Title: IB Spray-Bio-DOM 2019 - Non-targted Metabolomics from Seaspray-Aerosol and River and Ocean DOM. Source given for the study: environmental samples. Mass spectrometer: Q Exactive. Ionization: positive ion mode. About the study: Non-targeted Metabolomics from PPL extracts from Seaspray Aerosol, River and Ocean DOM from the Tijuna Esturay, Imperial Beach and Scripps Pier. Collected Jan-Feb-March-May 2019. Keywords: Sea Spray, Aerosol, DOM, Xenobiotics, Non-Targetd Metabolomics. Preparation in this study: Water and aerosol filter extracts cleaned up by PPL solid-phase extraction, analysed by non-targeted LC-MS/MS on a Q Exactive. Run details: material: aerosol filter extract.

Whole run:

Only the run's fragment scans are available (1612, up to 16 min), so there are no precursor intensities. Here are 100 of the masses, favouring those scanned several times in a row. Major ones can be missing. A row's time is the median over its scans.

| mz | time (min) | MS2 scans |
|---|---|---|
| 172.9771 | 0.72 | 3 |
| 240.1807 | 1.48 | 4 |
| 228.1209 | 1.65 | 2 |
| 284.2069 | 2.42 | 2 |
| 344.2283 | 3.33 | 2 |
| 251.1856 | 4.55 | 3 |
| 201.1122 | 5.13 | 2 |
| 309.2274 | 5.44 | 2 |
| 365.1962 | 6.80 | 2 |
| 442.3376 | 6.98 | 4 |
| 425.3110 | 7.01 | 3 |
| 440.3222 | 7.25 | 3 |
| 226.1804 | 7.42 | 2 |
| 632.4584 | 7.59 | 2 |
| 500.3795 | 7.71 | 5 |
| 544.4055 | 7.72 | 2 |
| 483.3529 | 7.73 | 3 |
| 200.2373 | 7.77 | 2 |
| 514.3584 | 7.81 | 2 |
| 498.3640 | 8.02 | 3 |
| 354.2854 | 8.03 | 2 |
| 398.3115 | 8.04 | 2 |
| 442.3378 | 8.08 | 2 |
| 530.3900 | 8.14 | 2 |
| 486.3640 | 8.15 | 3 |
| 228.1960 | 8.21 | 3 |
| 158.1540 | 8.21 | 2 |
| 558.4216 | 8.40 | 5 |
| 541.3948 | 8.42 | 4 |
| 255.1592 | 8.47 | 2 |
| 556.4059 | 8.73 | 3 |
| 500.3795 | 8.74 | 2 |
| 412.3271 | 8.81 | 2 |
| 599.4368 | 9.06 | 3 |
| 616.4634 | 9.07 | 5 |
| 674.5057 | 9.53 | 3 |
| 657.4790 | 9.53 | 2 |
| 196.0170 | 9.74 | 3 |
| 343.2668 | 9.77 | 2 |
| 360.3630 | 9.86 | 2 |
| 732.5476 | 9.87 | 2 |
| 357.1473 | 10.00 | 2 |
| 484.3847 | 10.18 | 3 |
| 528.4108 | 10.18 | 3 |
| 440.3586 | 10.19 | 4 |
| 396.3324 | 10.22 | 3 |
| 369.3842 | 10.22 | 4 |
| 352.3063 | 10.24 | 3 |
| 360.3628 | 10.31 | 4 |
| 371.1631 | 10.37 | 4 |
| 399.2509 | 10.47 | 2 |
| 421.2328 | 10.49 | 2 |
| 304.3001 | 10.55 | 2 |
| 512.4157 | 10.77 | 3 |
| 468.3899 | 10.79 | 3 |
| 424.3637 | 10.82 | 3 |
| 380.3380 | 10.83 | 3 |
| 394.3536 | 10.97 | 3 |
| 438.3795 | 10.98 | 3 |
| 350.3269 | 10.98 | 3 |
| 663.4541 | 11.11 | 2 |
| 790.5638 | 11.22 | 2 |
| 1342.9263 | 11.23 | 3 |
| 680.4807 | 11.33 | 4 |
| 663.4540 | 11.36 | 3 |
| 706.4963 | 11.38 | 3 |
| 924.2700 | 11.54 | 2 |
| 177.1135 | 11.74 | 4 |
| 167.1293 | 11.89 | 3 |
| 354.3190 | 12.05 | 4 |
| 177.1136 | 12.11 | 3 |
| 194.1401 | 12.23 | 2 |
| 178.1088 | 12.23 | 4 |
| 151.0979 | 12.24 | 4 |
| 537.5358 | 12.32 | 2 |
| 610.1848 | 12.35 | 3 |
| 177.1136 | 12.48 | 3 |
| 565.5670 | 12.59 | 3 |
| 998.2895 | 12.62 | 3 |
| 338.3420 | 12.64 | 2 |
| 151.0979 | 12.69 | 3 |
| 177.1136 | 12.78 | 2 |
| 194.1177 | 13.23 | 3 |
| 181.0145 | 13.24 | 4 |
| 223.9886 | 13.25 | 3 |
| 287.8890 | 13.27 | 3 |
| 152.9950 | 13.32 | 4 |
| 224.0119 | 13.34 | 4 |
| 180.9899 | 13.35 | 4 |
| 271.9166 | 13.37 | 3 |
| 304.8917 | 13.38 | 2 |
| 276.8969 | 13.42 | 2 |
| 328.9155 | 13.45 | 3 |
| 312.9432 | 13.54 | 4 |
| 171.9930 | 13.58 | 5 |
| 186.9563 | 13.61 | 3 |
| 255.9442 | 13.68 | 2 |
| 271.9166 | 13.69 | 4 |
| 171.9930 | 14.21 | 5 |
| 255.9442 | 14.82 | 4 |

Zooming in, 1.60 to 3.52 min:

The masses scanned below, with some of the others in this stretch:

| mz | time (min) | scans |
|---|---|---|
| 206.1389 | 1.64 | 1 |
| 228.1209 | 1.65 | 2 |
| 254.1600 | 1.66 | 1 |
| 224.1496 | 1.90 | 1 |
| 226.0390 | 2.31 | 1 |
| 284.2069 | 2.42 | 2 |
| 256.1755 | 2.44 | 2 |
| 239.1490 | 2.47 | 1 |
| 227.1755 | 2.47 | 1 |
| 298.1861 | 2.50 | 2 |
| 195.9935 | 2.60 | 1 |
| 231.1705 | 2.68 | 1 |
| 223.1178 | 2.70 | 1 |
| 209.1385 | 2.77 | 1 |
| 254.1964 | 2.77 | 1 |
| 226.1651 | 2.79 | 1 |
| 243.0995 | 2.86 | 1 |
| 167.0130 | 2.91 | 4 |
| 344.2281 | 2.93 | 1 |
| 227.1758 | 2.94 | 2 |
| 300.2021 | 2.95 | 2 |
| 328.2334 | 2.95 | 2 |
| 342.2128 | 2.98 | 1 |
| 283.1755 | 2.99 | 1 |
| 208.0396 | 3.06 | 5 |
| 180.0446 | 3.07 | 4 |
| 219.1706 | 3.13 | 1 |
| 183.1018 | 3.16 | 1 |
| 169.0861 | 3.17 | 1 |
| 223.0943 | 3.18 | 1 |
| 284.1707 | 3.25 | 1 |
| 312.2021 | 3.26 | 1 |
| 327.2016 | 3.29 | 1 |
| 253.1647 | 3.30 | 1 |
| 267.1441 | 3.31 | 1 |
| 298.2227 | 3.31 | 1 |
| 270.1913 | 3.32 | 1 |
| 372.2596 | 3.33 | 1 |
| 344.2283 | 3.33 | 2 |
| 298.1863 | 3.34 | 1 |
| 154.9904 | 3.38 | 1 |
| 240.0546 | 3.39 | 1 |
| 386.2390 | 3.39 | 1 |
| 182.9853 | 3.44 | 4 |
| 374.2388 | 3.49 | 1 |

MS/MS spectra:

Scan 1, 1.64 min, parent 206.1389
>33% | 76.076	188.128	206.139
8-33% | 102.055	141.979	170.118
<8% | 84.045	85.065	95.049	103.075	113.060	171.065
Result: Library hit: Dexpanthenol; C9H19NO4; [M+H]+; OC(C(=O)NCCCO)C(C)(C)CO. (Lipids and lipid-like molecules / Fatty Acyls).
Peaks: m/z 76.076 C3H10NO+; m/z 84.045 C4H6NO+; m/z 85.065 C5H9O+; m/z 95.049 C6H7O+; m/z 102.055 C4H8NO2+ (piece *C(=O)NCCCO); m/z 103.075 C5H11O2+ (piece *C(O)C(C)(C)CO); m/z 113.060 C6H9O2+; m/z 170.118 C9H16NO2+ loss of 2 H2O; m/z 188.128 C9H18NO3+ loss of H2O; m/z 206.139 precursor

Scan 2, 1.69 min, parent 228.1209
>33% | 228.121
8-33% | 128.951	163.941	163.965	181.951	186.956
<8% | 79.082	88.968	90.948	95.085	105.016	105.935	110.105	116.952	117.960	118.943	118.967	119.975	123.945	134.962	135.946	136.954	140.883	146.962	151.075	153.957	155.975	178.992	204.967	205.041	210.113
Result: Appears at about the same time as scan 1, and together they fit one molecule, C9H19NO4, as [M+H]+ there and [M+Na]+ here. So this ion is probably C9H19NNaO4+.

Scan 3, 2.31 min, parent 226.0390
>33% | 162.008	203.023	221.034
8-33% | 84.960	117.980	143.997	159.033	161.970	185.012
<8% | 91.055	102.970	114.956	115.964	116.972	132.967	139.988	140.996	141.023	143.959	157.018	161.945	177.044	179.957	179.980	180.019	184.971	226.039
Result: Probably not a sample metabolite as such: calcium adduct ion, CaC8H12NO4+. (p = 0.88)

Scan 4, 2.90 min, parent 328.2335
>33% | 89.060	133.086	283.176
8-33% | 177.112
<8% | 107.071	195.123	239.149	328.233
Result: Tentatively CCOCCOCCOCCOCCOCCOCCO (C14H30O7, [M+NH4]+). (p = 0.63). Likely class: Organooxygen compounds.
Candidates for C14H30O7 [M+NH4]+, with the chance of each: CCOCCOCCOCCOCCOCCOCCO 0.63; other 0.37
Peaks: m/z 89.060 C4H9O2+; m/z 133.086 C6H13O3+; m/z 177.112 C8H17O4+; m/z 195.123 C8H19O5+; m/z 239.149 C10H23O6+ loss of C4H11NO; m/z 283.176 C12H27O7+ loss of C2H7N; m/z 328.233 precursor

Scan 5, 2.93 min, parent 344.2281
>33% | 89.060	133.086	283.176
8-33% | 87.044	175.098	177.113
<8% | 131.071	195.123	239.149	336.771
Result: [M+NH4]+ of C14H30O8, probably heptaethylene glycol, OCCOCCOCCOCCOCCOCCOCCO. (p = 0.79).
Candidates for C14H30O8 [M+NH4]+, with the chance of each: heptaethylene glycol, OCCOCCOCCOCCOCCOCCOCCO 0.79; other 0.21
Peaks: m/z 87.044 C4H7O2+; m/z 89.060 C4H9O2+ (piece *CCOCCO); m/z 131.071 C6H11O3+; m/z 133.086 C6H13O3+ (piece *CCOCCOCCO); m/z 175.098 C8H15O4+; m/z 177.113 C8H17O4+ (piece *CCOCCOCCOCCO); m/z 195.123 C8H19O5+ (piece *OCCOCCOCCOCCO); m/z 239.149 C10H23O6+ (piece *OCCOCCOCCOCCOCCO); m/z 283.176 C12H27O7+ (piece *OCCOCCOCCOCCOCCOCCO)

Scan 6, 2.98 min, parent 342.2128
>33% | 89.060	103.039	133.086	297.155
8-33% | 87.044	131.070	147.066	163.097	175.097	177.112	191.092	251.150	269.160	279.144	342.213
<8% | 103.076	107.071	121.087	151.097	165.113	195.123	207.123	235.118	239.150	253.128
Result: [M+NH4]+ of C14H28O8; a weak lead is CCOC(=O)COCCOCCOCCOCCOCCO or something close to it. (p = 0.51).
Candidates for C14H28O8 [M+NH4]+, with the chance of each: CCOC(=O)COCCOCCOCCOCCOCCO 0.42; other 0.58
Peaks: m/z 87.044 C4H7O2+; m/z 89.060 C4H9O2+; m/z 103.039 C4H7O3+; m/z 103.076 C5H11O2+; m/z 107.071 C4H11O3+; m/z 131.070 C6H11O3+; m/z 133.086 C6H13O3+; m/z 147.066 C6H11O4+; m/z 163.097 C7H15O4+; m/z 165.113 C7H17O4+; m/z 175.097 C8H15O4+; m/z 177.112 C8H17O4+; m/z 251.150 C11H23O6+ loss of C3H9NO2; m/z 269.160 C11H25O7+ loss of C3H7NO; m/z 279.144 C12H23O7+; m/z 297.155 C12H25O8+ loss of C2H7N; m/z 342.213 precursor

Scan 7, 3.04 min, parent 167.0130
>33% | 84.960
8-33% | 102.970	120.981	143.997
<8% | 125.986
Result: Likely inorganic or metal-containing ion. (p = 0.80)

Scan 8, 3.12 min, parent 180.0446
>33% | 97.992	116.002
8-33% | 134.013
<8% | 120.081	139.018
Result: Probably not a sample metabolite as such: calcium adduct ion, CaC6H10N3O+. (p = 0.79)

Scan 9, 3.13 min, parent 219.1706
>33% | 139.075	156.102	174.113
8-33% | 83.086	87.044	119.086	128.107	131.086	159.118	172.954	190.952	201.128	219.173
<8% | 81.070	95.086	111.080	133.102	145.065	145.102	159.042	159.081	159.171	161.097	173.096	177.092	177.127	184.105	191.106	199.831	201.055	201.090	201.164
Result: Likely formula C10H19NO3 ([M+NH4]+, ion C10H23N2O3+). (p = 0.83).
Peaks: m/z 81.070 C6H9+; m/z 83.086 C6H11+; m/z 87.044 C4H7O2+; m/z 95.086 C7H11+; m/z 111.080 C7H11O+; m/z 119.086 C9H11+; m/z 128.107 C7H14NO+ loss of C3H9NO2; m/z 156.102 C8H14NO2+; m/z 174.113 C8H16NO3+ loss of C2H7N

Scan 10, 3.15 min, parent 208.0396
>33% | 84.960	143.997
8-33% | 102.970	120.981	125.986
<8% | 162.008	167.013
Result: Probably not a sample metabolite as such: calcium adduct ion, CaC7H10N3O2+. (p = 0.80)

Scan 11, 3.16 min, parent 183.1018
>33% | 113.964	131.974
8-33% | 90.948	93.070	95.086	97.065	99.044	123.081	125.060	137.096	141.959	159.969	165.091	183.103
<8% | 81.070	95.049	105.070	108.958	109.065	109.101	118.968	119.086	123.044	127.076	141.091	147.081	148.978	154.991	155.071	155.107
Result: Likely formula C10H14O3 ([M+H]+, ion C10H15O3+). Much of the strong signal is not assigned to this ion.

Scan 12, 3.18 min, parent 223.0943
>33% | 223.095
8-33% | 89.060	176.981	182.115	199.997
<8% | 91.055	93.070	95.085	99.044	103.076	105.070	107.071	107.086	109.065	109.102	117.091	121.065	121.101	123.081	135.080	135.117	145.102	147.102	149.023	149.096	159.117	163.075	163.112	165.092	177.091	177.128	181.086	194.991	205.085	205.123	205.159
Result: Likely formula C10H16O4 ([M+Na]+, ion C10H16NaO4+). A better scan would help confirm this. (p = 0.71).
Peaks: m/z 89.060 C4H9O2+; m/z 91.055 C7H7+; m/z 93.070 C7H9+; m/z 95.085 C7H11+; m/z 99.044 C5H7O2+; m/z 103.076 C5H11O2+; m/z 105.070 C8H9+; m/z 107.071 C4H11O3+; m/z 107.086 C8H11+; m/z 109.065 C7H9O+; m/z 109.102 C8H13+; m/z 117.091 C6H13O2+; m/z 121.065 C8H9O+; m/z 121.101 C9H13+; m/z 123.081 C8H11O+; m/z 135.080 C9H11O+; m/z 147.102 C7H15O3+ loss of C3HNaO; m/z 149.096 C10H13O+; m/z 163.075 C10H11O2+; m/z 165.092 C10H13O2+; m/z 181.086 C10H13O3+; m/z 223.095 precursor

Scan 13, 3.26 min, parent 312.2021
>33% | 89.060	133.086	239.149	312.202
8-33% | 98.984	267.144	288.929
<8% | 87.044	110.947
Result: Best ion formula, uncertain: C13H30NO7+. (p = 0.58).
Candidates for C13H26O7 [M+NH4]+, with the chance of each: O=CCCOCCOCCOCCOCCOCCO (in silico) 0.11; other 0.89
Peaks: m/z 87.044 C4H7O2+; m/z 89.060 C4H9O2+; m/z 133.086 C6H13O3+; m/z 239.149 C10H23O6+ loss of C3H7NO; m/z 267.144 C11H23O7+ loss of C2H7N; m/z 312.202 precursor

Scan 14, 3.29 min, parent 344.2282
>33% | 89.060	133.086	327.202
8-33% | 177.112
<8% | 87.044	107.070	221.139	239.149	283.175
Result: Tentatively heptaethylene glycol, OCCOCCOCCOCCOCCOCCOCCO (C14H30O8, [M+NH4]+). (p = 0.56). Likely class: Organooxygen compounds.
Candidates for C14H30O8 [M+NH4]+, with the chance of each: heptaethylene glycol, OCCOCCOCCOCCOCCOCCOCCO 0.56; other 0.44
Peaks: m/z 89.060 C4H9O2+; m/z 133.086 C6H13O3+; m/z 177.112 C8H17O4+; m/z 327.202 C14H31O8+ loss of NH3

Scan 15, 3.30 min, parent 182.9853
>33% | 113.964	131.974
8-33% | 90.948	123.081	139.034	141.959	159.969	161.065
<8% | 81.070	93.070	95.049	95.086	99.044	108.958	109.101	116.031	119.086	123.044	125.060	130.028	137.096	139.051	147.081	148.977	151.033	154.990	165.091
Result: Probably not a sample metabolite as such: iron adduct ion, FeC5H7N2O2+. A better scan would help confirm this. (p = 0.92)

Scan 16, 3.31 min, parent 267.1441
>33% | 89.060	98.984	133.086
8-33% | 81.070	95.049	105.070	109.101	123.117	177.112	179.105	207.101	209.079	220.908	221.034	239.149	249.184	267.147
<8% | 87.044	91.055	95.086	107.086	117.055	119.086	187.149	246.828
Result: Likely formula C11H22O7 ([M+H]+, ion C11H23O7+). (p = 0.93). Likely class: Carboxylic acids and derivatives. A better scan would help confirm this.
Candidates for C11H22O7 [M+H]+, with the chance of each: COC(=O)COCCOCCOCCOCCO 0.33; other 0.67
Peaks: m/z 81.070 C6H9+; m/z 87.044 C4H7O2+; m/z 89.060 C4H9O2+; m/z 91.055 C7H7+; m/z 95.049 C6H7O+; m/z 95.086 C7H11+; m/z 105.070 C8H9+; m/z 107.086 C8H11+; m/z 109.101 C8H13+; m/z 117.055 C5H9O3+; m/z 119.086 C9H11+; m/z 123.117 C9H15+; m/z 133.086 C6H13O3+; m/z 177.112 C8H17O4+ loss of C3H6O3; m/z 239.149 C10H23O6+ loss of CO; m/z 267.147 precursor

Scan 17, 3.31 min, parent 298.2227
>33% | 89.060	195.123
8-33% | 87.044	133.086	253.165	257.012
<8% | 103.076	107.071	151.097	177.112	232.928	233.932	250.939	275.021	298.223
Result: Best ion formula, uncertain: C13H32NO6+. (p = 0.61).
Peaks: m/z 87.044 C4H7O2+; m/z 89.060 C4H9O2+; m/z 103.076 C5H11O2+; m/z 107.071 C4H11O3+; m/z 133.086 C6H13O3+; m/z 151.097 C6H15O4+; m/z 195.123 C8H19O5+; m/z 253.165 C11H25O6+ loss of C2H7N; m/z 298.223 precursor

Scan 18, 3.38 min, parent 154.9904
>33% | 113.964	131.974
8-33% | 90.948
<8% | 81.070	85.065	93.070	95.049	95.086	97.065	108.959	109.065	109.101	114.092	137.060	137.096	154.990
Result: Probably not a sample metabolite as such: iron adduct ion, FeC4H7N2O+. (p = 0.92)

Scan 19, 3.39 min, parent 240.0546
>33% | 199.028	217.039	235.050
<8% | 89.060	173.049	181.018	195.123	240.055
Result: Likely metal adduct ion. (p = 0.58)

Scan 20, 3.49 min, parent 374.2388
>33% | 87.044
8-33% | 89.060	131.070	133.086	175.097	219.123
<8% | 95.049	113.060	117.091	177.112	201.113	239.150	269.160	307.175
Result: Best ion formula, uncertain: C15H36NO9+. (p = 0.66).
Candidates for C15H32O9 [M+NH4]+, with the chance of each: COC(O)COCCOCCOCCOCCOCCOCCO 0.41; other 0.59
Peaks: m/z 87.044 C4H7O2+; m/z 89.060 C4H9O2+; m/z 113.060 C6H9O2+; m/z 131.070 C6H11O3+; m/z 133.086 C6H13O3+; m/z 175.097 C8H15O4+; m/z 177.112 C8H17O4+; m/z 239.150 C10H23O6+; m/z 307.175 C14H27O7+

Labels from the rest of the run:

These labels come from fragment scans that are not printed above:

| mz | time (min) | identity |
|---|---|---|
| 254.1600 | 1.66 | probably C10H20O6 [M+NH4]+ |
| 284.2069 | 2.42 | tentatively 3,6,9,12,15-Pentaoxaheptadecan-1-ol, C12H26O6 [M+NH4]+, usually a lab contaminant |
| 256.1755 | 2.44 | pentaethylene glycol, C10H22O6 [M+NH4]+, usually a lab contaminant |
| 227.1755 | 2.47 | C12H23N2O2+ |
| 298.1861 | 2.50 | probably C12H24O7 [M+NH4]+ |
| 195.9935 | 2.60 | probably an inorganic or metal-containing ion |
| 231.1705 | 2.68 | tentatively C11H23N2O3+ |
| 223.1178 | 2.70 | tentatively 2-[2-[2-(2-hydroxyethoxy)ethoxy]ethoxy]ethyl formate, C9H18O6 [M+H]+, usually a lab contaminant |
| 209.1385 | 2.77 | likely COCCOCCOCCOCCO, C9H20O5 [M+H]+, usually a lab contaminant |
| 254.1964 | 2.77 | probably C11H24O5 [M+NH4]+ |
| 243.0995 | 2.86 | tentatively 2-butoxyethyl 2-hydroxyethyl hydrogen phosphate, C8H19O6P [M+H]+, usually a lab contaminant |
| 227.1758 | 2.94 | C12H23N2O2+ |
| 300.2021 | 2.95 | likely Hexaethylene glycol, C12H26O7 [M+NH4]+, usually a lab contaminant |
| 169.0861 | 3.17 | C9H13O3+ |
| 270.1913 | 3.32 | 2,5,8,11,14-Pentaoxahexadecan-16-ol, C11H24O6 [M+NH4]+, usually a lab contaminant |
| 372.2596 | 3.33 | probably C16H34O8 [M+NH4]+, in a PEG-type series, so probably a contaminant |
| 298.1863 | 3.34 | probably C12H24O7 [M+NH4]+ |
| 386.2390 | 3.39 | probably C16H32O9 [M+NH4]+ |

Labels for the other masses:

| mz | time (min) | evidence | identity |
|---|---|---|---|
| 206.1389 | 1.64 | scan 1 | putatively Dexpanthenol, C9H19NO4 [M+H]+ |
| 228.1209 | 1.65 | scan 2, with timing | probably [M+Na]+ of the molecule that gives 206.1389 (putatively Dexpanthenol) |
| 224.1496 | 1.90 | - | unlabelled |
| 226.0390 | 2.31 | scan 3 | probably a calcium adduct ion |
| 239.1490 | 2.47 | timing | probably [M+H]+ of the molecule that gives 256.1755 (pentaethylene glycol), usually a lab contaminant |
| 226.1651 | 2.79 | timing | probably [M+NH4]+ of the molecule that gives 209.1385 (likely COCCOCCOCCOCCO), usually a lab contaminant |
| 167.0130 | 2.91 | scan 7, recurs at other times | probably an inorganic or metal-containing ion (perhaps background, or a peak's tail) |
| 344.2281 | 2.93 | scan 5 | likely heptaethylene glycol, C14H30O8 [M+NH4]+, usually a lab contaminant |
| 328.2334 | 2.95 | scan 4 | tentatively CCOCCOCCOCCOCCOCCOCCO, C14H30O7 [M+NH4]+, usually a lab contaminant |
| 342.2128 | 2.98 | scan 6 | tentatively CCOC(=O)COCCOCCOCCOCCOCCO or an isomer, C14H28O8 [M+NH4]+, usually a lab contaminant |
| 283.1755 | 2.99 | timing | probably [M+H]+ of the molecule that gives 300.2021 (likely Hexaethylene glycol), usually a lab contaminant |
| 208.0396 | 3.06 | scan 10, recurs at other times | probably a calcium adduct ion (perhaps background, or a peak's tail) |
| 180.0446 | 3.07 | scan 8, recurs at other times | probably a calcium adduct ion (perhaps background, or a peak's tail) |
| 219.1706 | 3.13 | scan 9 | probably C10H19NO3 [M+NH4]+ |
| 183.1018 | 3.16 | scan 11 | probably C10H14O3 [M+H]+ (the spectrum may be mixed) |
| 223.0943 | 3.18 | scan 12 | probably C10H16O4 [M+Na]+ |
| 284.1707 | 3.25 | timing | probably [M+NH4]+ of the molecule that gives 267.1441 (C11H22O7) |
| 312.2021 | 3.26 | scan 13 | tentatively C13H30NO7+ |
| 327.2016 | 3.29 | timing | probably [M+H]+ of the molecule that gives 344.2283 (tentatively heptaethylene glycol), usually a lab contaminant |
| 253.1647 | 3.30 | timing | probably [M+H]+ of the molecule that gives 270.1913 (2,5,8,11,14-Pentaoxahexadecan-16-ol), usually a lab contaminant |
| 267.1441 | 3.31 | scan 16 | probably C11H22O7 [M+H]+ |
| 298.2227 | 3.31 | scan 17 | tentatively C13H32NO6+ |
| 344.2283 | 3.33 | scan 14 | tentatively heptaethylene glycol, C14H30O8 [M+NH4]+, usually a lab contaminant |
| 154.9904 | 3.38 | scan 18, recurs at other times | probably an iron adduct ion (perhaps background, or a peak's tail) |
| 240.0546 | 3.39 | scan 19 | probably a metal adduct ion |
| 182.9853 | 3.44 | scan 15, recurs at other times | probably an iron adduct ion (perhaps background, or a peak's tail) |
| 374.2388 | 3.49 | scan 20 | tentatively C15H36NO9+ |

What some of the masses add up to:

- At 1.64 min, 2 masses probably come from one molecule, putatively Dexpanthenol (C9H19NO4): 206.1389 [M+H]+ and 228.1209 [M+Na]+.
- At 2.44 min, 2 masses probably come from one molecule, pentaethylene glycol (C10H22O6), usually a lab contaminant: 256.1755 [M+NH4]+ and 239.1490 [M+H]+.
- At 2.77 min, 2 masses probably come from one molecule, likely COCCOCCOCCOCCO (C9H20O5), usually a lab contaminant: 209.1385 [M+H]+ and 226.1651 [M+NH4]+.
- At 2.95 min, 2 masses probably come from one molecule, likely Hexaethylene glycol (C12H26O7), usually a lab contaminant: 300.2021 [M+NH4]+ and 283.1755 [M+H]+.
- At 3.31 min, 2 masses probably come from one molecule, C11H22O7: 267.1441 [M+H]+ and 284.1707 [M+NH4]+.
- At 3.32 min, 2 masses probably come from one molecule, 2,5,8,11,14-Pentaoxahexadecan-16-ol (C11H24O6), usually a lab contaminant: 270.1913 [M+NH4]+ and 253.1647 [M+H]+.
- At 3.33 min, 2 masses probably come from one molecule, tentatively heptaethylene glycol (C14H30O8), usually a lab contaminant: 344.2283 [M+NH4]+ and 327.2016 [M+H]+.